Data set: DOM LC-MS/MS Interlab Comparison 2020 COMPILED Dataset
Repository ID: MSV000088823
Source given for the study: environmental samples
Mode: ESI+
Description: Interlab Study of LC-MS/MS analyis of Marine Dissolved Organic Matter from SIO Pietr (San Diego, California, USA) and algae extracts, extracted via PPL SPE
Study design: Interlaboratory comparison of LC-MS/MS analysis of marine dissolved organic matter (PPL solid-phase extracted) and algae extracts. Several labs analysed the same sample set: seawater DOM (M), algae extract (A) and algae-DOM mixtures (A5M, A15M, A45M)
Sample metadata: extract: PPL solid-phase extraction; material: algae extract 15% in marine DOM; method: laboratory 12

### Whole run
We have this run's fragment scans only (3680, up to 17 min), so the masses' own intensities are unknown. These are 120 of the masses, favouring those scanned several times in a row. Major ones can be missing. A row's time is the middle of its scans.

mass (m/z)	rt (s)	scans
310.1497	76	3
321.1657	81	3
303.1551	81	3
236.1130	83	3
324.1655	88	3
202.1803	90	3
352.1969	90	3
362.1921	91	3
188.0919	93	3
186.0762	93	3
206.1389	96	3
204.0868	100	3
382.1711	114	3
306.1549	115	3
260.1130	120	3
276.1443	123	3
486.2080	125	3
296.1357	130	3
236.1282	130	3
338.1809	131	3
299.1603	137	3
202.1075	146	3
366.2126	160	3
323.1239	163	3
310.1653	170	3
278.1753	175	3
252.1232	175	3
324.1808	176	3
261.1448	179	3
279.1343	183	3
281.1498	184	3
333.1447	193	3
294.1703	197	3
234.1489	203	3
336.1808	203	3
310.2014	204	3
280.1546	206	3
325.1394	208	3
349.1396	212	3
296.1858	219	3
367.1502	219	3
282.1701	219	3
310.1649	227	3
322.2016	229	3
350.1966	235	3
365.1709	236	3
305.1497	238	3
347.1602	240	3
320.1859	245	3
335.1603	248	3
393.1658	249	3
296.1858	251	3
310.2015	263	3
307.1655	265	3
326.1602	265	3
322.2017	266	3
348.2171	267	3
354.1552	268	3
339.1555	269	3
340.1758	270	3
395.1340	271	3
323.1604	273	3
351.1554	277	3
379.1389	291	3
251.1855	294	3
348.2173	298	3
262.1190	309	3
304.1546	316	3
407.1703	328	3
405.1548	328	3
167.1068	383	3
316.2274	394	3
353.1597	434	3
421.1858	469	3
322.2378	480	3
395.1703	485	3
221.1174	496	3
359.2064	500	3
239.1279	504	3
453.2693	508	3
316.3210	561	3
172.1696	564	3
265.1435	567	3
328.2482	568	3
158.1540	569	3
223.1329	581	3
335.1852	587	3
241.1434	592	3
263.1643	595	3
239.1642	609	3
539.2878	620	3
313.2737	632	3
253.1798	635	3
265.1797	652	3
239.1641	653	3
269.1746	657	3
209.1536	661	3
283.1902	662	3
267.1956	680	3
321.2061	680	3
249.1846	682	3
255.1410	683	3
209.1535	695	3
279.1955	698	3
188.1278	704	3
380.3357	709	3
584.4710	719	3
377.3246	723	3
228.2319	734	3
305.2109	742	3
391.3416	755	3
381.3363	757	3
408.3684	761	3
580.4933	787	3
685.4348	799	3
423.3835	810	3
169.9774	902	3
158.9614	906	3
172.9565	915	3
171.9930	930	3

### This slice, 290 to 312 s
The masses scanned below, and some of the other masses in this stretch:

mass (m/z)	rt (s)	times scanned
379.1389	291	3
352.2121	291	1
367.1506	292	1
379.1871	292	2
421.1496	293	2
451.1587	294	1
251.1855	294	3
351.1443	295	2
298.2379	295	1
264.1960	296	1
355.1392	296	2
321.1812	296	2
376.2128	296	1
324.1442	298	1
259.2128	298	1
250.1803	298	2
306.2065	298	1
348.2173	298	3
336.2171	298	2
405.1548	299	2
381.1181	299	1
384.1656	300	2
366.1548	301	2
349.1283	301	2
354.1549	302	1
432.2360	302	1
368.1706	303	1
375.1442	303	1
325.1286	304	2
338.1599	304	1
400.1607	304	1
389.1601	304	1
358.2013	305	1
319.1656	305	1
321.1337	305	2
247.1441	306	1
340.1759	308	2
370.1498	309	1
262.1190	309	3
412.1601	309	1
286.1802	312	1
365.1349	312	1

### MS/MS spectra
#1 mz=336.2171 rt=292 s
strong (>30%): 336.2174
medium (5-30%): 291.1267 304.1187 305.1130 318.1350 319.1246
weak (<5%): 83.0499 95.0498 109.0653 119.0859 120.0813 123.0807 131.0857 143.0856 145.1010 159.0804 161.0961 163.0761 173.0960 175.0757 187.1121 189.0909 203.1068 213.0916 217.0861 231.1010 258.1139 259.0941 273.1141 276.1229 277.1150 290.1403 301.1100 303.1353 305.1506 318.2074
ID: Tentative composition C19H30NO4+.

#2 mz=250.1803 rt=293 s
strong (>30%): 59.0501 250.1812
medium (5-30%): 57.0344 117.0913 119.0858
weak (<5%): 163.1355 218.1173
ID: Composition C15H24NO2+; not identified further.
Annotated peaks:
- 250.1812 precursor
- 119.0858 C9H11+
- 117.0913 C6H13O2+
- 59.0501 C3H7O+
- 57.0344 C3H5O+

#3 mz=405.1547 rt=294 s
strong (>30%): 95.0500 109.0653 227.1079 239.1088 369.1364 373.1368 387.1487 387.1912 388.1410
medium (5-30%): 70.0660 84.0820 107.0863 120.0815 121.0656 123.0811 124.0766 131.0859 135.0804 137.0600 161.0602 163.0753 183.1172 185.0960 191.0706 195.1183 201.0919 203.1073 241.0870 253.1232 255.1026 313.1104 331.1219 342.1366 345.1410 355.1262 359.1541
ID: Fragments with one fitting formula: 131.0859 C10H11+, 124.0766 C7H10NO+, 121.0656 C8H9O+, 120.0815 C8H10N+, 109.0653 C7H9O+, 107.0863 C8H11+, 95.0500 C6H7O+.

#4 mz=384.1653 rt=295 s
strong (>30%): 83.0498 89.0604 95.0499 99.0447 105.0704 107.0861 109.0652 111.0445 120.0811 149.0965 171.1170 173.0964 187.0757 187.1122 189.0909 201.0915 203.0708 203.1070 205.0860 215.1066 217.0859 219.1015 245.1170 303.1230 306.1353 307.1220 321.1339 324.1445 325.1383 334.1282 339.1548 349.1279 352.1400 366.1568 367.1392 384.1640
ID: Composition C18H26NO8+; not identified further.
Annotated peaks:
- 384.1640 precursor
- 367.1392 C18H23O8+
- 366.1568 C18H24NO7+
- 352.1400 C17H22NO7+
- 324.1445 C16H22NO6+
- 321.1339 C17H21O6+
- 306.1353 C16H20NO5+
- 303.1230 C17H19O5+
- 245.1170 C15H17O3+
- 219.1015 C13H15O3+
- 217.0859 C13H13O3+
- 215.1066 C14H15O2+
- 205.0860 C12H13O3+
- 203.1070 C13H15O2+
- 203.0708 C12H11O3+
- 201.0915 C13H13O2+
- 189.0909 C12H13O2+
- 187.1122 C13H15O+
- 187.0757 C12H11O2+
- 173.0964 C12H13O+
- 171.1170 C13H15+
- 149.0965 C10H13O+
- 111.0445 C6H7O2+
- 109.0652 C7H9O+
- 107.0861 C8H11+
- 105.0704 C8H9+
- 99.0447 C5H7O2+
- 95.0499 C6H7O+
- 89.0604 C4H9O2+
- 83.0498 C5H7O+

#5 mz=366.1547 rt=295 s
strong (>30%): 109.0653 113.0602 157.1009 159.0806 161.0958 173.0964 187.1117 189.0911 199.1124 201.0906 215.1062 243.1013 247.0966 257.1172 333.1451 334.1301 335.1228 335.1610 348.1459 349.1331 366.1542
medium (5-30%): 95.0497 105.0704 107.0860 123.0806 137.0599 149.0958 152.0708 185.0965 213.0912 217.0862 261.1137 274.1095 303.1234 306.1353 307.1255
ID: Composition C18H24NO7+; not identified further.
Annotated peaks:
- 366.1542 precursor
- 348.1459 C18H22NO6+
- 334.1301 C17H20NO6+
- 306.1353 C16H20NO5+
- 303.1234 C17H19O5+
- 261.1137 C15H17O4+
- 257.1172 C16H17O3+
- 247.0966 C14H15O4+
- 217.0862 C13H13O3+
- 213.0912 C14H13O2+
- 201.0906 C13H13O2+
- 199.1124 C14H15O+
- 189.0911 C12H13O2+
- 187.1117 C13H15O+
- 185.0965 C13H13O+
- 173.0964 C12H13O+
- 161.0958 C11H13O+
- 159.0806 C11H11O+
- 157.1009 C12H13+
- 152.0708 C8H10NO2+
- 149.0958 C10H13O+
- 137.0599 C8H9O2+
- 113.0602 C6H9O2+
- 109.0653 C7H9O+
- 107.0860 C8H11+
- 105.0704 C8H9+
- 95.0497 C6H7O+

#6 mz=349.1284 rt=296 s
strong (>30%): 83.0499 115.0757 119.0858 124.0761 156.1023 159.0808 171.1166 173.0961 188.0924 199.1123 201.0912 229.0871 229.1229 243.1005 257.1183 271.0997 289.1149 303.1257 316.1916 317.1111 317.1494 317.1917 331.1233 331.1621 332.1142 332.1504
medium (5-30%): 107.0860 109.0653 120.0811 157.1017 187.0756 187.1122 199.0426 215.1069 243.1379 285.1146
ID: Losses from the precursor: C6H10O5 to 187.0756, C6H8O6 to 173.0961. Fragments with one fitting formula: 157.1017 C12H13+, 156.1023 C8H14NO2+, 124.0761 C7H10NO+, 120.0811 C8H10N+, 119.0858 C9H11+, 115.0757 C6H11O2+, 109.0653 C7H9O+, 107.0860 C8H11+, 83.0499 C5H7O+.

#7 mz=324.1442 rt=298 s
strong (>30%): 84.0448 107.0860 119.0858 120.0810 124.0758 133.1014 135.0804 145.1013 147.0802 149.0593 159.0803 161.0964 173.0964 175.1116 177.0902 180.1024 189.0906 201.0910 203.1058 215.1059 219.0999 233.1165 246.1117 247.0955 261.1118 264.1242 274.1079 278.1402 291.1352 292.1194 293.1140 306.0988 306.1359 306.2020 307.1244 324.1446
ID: Composition C16H22NO6+; not identified further.
Annotated peaks:
- 324.1446 precursor
- 292.1194 C15H18NO5+
- 278.1402 C15H20NO4+
- 274.1079 C15H16NO4+
- 264.1242 C14H18NO4+
- 201.0910 C13H13O2+
- 180.1024 C10H14NO2+
- 175.1116 C12H15O+
- 173.0964 C12H13O+
- 161.0964 C11H13O+
- 159.0803 C11H11O+
- 149.0593 C9H9O2+
- 147.0802 C10H11O+
- 145.1013 C11H13+
- 135.0804 C9H11O+
- 124.0758 C7H10NO+
- 120.0810 C8H10N+
- 119.0858 C9H11+
- 107.0860 C8H11+
- 84.0448 C4H6NO+

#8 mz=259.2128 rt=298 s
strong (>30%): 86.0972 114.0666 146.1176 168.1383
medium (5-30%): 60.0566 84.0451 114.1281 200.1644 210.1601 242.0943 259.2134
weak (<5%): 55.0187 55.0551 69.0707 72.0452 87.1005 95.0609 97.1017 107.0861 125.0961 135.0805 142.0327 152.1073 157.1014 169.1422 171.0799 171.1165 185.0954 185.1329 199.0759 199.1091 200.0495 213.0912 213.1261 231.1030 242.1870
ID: Level 4: C12H26N4O2 | [M+H]+.
Annotated peaks:
- 259.2134 precursor
- 210.1601 C11H20N3O+
- 200.1644 C11H22NO2+
- 168.1383 C10H18NO+
- 146.1176 C7H16NO2+
- 114.1281 C7H16N+
- 114.0666 C4H8N3O+
- 86.0972 C5H12N+
- 84.0451 C4H6NO+
- 55.0187 C3H3O+

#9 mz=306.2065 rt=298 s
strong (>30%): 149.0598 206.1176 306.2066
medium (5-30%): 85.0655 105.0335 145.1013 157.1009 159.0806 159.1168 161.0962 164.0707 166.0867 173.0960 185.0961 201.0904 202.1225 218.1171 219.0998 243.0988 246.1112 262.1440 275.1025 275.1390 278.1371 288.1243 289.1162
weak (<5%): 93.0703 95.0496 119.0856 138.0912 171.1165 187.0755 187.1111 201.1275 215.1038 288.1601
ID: Composition C18H28NO3+; not identified further.
Annotated peaks:
- 306.2066 precursor
- 262.1440 C15H20NO3+
- 206.1176 C12H16NO2+
- 202.1225 C13H16NO+
- 201.1275 C14H17O+
- 173.0960 C12H13O+
- 171.1165 C13H15+
- 166.0867 C9H12NO2+
- 164.0707 C9H10NO2+
- 161.0962 C11H13O+
- 159.1168 C12H15+
- 159.0806 C11H11O+
- 157.1009 C12H13+
- 149.0598 C9H9O2+
- 145.1013 C11H13+
- 138.0912 C8H12NO+
- 119.0856 C9H11+
- 105.0335 C7H5O+
- 95.0496 C6H7O+
- 93.0703 C7H9+
- 85.0655 C5H9O+

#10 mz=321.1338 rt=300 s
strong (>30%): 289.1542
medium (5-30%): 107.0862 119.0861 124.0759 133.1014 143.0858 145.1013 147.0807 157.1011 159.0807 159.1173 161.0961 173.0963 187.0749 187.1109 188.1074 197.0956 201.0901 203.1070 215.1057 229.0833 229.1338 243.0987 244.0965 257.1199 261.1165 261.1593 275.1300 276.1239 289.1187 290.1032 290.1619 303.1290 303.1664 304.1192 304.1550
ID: Ion C17H21O6+, likely [M+H]+ of C17H20O6; structure open.

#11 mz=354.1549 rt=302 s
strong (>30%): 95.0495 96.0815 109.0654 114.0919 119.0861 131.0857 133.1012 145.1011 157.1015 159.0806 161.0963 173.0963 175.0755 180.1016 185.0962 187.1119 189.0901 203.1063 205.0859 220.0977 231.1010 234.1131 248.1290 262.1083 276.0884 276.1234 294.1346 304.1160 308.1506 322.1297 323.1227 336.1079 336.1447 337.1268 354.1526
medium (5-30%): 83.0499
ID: Composition C17H24NO7+; not identified further.
Annotated peaks:
- 354.1526 precursor
- 336.1447 C17H22NO6+
- 322.1297 C16H20NO6+
- 308.1506 C16H22NO5+
- 294.1346 C15H20NO5+
- 276.1234 C15H18NO4+
- 276.0884 C14H14NO5+
- 262.1083 C14H16NO4+
- 248.1290 C14H18NO3+
- 234.1131 C13H16NO3+
- 220.0977 C12H14NO3+
- 205.0859 C12H13O3+
- 203.1063 C13H15O2+
- 187.1119 C13H15O+
- 185.0962 C13H13O+
- 180.1016 C10H14NO2+
- 175.0755 C11H11O2+
- 173.0963 C12H13O+
- 161.0963 C11H13O+
- 159.0806 C11H11O+
- 157.1015 C12H13+
- 145.1011 C11H13+
- 131.0857 C10H11+
- 119.0861 C9H11+
- 114.0919 C6H12NO+
- 109.0654 C7H9O+
- 96.0815 C6H10N+
- 95.0495 C6H7O+
- 83.0499 C5H7O+

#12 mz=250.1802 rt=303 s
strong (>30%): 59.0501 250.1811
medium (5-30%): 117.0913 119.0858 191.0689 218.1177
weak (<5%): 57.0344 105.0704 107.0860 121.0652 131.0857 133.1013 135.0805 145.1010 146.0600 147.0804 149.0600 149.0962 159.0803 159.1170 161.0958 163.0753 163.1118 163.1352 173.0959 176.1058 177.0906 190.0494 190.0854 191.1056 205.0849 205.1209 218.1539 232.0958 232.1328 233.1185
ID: Composition C15H24NO2+; not identified further.
Annotated peaks:
- 250.1811 precursor
- 177.0906 C11H13O2+
- 173.0959 C12H13O+
- 163.0753 C10H11O2+
- 161.0958 C11H13O+
- 159.1170 C12H15+
- 147.0804 C10H11O+
- 145.1010 C11H13+
- 135.0805 C9H11O+
- 131.0857 C10H11+
- 119.0858 C9H11+
- 117.0913 C6H13O2+
- 105.0704 C8H9+
- 59.0501 C3H7O+
- 57.0344 C3H5O+

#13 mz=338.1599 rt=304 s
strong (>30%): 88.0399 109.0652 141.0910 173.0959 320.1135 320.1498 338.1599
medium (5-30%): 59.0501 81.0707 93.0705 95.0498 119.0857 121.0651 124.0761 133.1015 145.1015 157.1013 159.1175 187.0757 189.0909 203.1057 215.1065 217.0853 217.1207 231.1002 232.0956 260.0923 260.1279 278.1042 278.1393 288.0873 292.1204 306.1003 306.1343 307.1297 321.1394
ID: Comes out with scan 10, and the two masses fit one molecule, C17H20O6, as [M+H]+ there and [M+NH4]+ here. The ion is then C17H24NO6+.
Annotated peaks:
- 338.1599 precursor
- 320.1498 C17H22NO5+
- 306.1343 C16H20NO5+
- 278.1393 C15H20NO4+
- 278.1042 C14H16NO5+
- 260.0923 C14H14NO4+
- 215.1065 C14H15O2+
- 189.0909 C12H13O2+
- 187.0757 C12H11O2+
- 173.0959 C12H13O+
- 159.1175 C12H15+
- 157.1013 C12H13+
- 145.1015 C11H13+
- 141.0910 C8H13O2+
- 124.0761 C7H10NO+
- 121.0651 C8H9O+
- 119.0857 C9H11+
- 109.0652 C7H9O+
- 95.0498 C6H7O+
- 93.0705 C7H9+
- 88.0399 C3H6NO2+
- 81.0707 C6H9+
- 59.0501 C3H7O+

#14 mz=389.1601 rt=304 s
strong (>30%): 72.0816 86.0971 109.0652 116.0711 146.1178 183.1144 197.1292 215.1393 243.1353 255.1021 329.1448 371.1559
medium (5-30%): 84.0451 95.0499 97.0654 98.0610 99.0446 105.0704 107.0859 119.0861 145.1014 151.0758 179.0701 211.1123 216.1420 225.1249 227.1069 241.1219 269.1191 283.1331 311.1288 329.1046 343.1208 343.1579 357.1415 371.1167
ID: Losses from the precursor: C6H10O5 to 227.1069. Fragments with one fitting formula: 146.1178 C7H16NO2+, 145.1014 C11H13+, 119.0861 C9H11+, 116.0711 C5H10NO2+, 109.0652 C7H9O+, 107.0859 C8H11+, 105.0704 C8H9+, 99.0446 C5H7O2+, 97.0654 C6H9O+, 95.0499 C6H7O+, 86.0971 C5H12N+, 84.0451 C4H6NO+.

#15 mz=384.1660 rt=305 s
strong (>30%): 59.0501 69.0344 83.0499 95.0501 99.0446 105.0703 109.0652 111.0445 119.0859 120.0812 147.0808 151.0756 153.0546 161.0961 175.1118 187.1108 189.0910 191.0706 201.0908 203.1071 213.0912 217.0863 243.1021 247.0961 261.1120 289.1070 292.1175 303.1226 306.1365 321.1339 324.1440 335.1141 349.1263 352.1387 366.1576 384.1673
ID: Composition C18H26NO8+; not identified further. A better scan would help confirm this.
Annotated peaks:
- 384.1673 precursor
- 335.1141 C17H19O7+
- 324.1440 C16H22NO6+
- 321.1339 C17H21O6+
- 303.1226 C17H19O5+
- 289.1070 C16H17O5+
- 261.1120 C15H17O4+
- 243.1021 C15H15O3+
- 217.0863 C13H13O3+
- 203.1071 C13H15O2+
- 201.0908 C13H13O2+
- 191.0706 C11H11O3+
- 189.0910 C12H13O2+
- 175.1118 C12H15O+
- 161.0961 C11H13O+
- 153.0546 C8H9O3+
- 151.0756 C9H11O2+
- 147.0808 C10H11O+
- 119.0859 C9H11+
- 111.0445 C6H7O2+
- 109.0652 C7H9O+
- 105.0703 C8H9+
- 99.0446 C5H7O2+
- 95.0501 C6H7O+
- 83.0499 C5H7O+
- 69.0344 C4H5O+
- 59.0501 C3H7O+

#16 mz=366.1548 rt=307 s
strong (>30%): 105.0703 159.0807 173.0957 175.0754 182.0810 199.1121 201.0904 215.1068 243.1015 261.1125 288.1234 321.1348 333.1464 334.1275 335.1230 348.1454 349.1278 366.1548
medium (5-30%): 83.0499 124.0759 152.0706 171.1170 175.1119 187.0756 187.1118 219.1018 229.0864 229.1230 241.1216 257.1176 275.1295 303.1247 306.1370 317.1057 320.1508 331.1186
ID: Composition C18H24NO7+; not identified further.
Annotated peaks:
- 366.1548 precursor
- 348.1454 C18H22NO6+
- 331.1186 C18H19O6+
- 321.1348 C17H21O6+
- 320.1508 C17H22NO5+
- 303.1247 C17H19O5+
- 288.1234 C16H18NO4+
- 275.1295 C16H19O4+
- 261.1125 C15H17O4+
- 257.1176 C16H17O3+
- 243.1015 C15H15O3+
- 229.1230 C15H17O2+
- 229.0864 C14H13O3+
- 219.1018 C13H15O3+
- 215.1068 C14H15O2+
- 199.1121 C14H15O+
- 187.1118 C13H15O+
- 187.0756 C12H11O2+
- 182.0810 C9H12NO3+
- 175.1119 C12H15O+
- 175.0754 C11H11O2+
- 173.0957 C12H13O+
- 171.1170 C13H15+
- 159.0807 C11H11O+
- 152.0706 C8H10NO2+
- 105.0703 C8H9+
- 83.0499 C5H7O+

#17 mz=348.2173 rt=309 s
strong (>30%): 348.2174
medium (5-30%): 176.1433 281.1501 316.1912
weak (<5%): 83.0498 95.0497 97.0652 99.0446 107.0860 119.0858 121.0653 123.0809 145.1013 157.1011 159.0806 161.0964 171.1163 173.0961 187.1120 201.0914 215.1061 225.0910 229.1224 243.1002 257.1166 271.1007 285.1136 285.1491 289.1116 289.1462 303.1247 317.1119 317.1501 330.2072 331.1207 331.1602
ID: Composition C20H30NO4+; not identified further.
Annotated peaks:
- 348.2174 precursor
- 330.2072 C20H28NO3+
- 316.1912 C19H26NO3+
- 285.1491 C18H21O3+
- 229.1224 C15H17O2+
- 201.0914 C13H13O2+
- 187.1120 C13H15O+
- 176.1433 C12H18N+
- 173.0961 C12H13O+
- 161.0964 C11H13O+
- 159.0806 C11H11O+
- 157.1011 C12H13+
- 145.1013 C11H13+
- 121.0653 C8H9O+
- 119.0858 C9H11+
- 107.0860 C8H11+
- 99.0446 C5H7O2+
- 97.0652 C6H9O+
- 95.0497 C6H7O+
- 83.0498 C5H7O+

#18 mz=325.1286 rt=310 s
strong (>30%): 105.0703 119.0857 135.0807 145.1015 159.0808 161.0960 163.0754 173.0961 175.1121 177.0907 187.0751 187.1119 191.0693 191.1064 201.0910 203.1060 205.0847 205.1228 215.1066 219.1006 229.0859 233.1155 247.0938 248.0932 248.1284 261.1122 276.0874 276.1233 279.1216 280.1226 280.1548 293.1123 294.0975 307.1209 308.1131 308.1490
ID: Ion C16H21O7+, likely [M+H]+ of C16H20O7; structure open.

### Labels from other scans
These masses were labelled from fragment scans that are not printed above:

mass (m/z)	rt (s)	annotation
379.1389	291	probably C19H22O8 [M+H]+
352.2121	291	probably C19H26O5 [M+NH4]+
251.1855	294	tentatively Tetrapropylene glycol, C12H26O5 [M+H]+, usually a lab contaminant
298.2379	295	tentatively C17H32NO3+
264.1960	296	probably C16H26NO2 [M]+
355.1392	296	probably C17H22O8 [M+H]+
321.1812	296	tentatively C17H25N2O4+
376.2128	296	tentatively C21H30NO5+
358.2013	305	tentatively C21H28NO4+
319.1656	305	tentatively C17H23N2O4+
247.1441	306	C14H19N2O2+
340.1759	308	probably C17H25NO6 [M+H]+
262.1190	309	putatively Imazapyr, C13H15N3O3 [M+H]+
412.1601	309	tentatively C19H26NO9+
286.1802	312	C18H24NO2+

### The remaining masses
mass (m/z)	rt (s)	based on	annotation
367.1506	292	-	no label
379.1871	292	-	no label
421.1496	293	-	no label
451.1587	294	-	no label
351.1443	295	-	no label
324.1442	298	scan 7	C16H22NO6+
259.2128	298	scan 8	probably C12H26N4O2 [M+H]+
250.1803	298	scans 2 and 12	C15H24NO2+
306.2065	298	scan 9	C18H28NO3+
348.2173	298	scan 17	C20H30NO4+
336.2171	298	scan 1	tentatively C19H30NO4+
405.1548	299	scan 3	no label
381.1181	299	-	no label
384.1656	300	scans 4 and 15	C18H26NO8+
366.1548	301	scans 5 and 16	C18H24NO7+
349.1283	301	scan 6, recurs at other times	no label (perhaps background, or a peak's tail)
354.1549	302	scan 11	C17H24NO7+
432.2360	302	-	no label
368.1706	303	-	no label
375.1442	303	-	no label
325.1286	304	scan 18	probably C16H20O7 [M+H]+
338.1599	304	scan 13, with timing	probably [M+NH4]+ of the molecule that gives 321.1337 (C17H20O6)
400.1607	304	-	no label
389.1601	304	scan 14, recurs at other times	no label (perhaps background, or a peak's tail)
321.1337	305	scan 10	probably C17H20O6 [M+H]+
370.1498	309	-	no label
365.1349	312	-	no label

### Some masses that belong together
- At 305 s, 2 masses probably come from one molecule, C17H20O6: 321.1337 [M+H]+ and 338.1599 [M+NH4]+.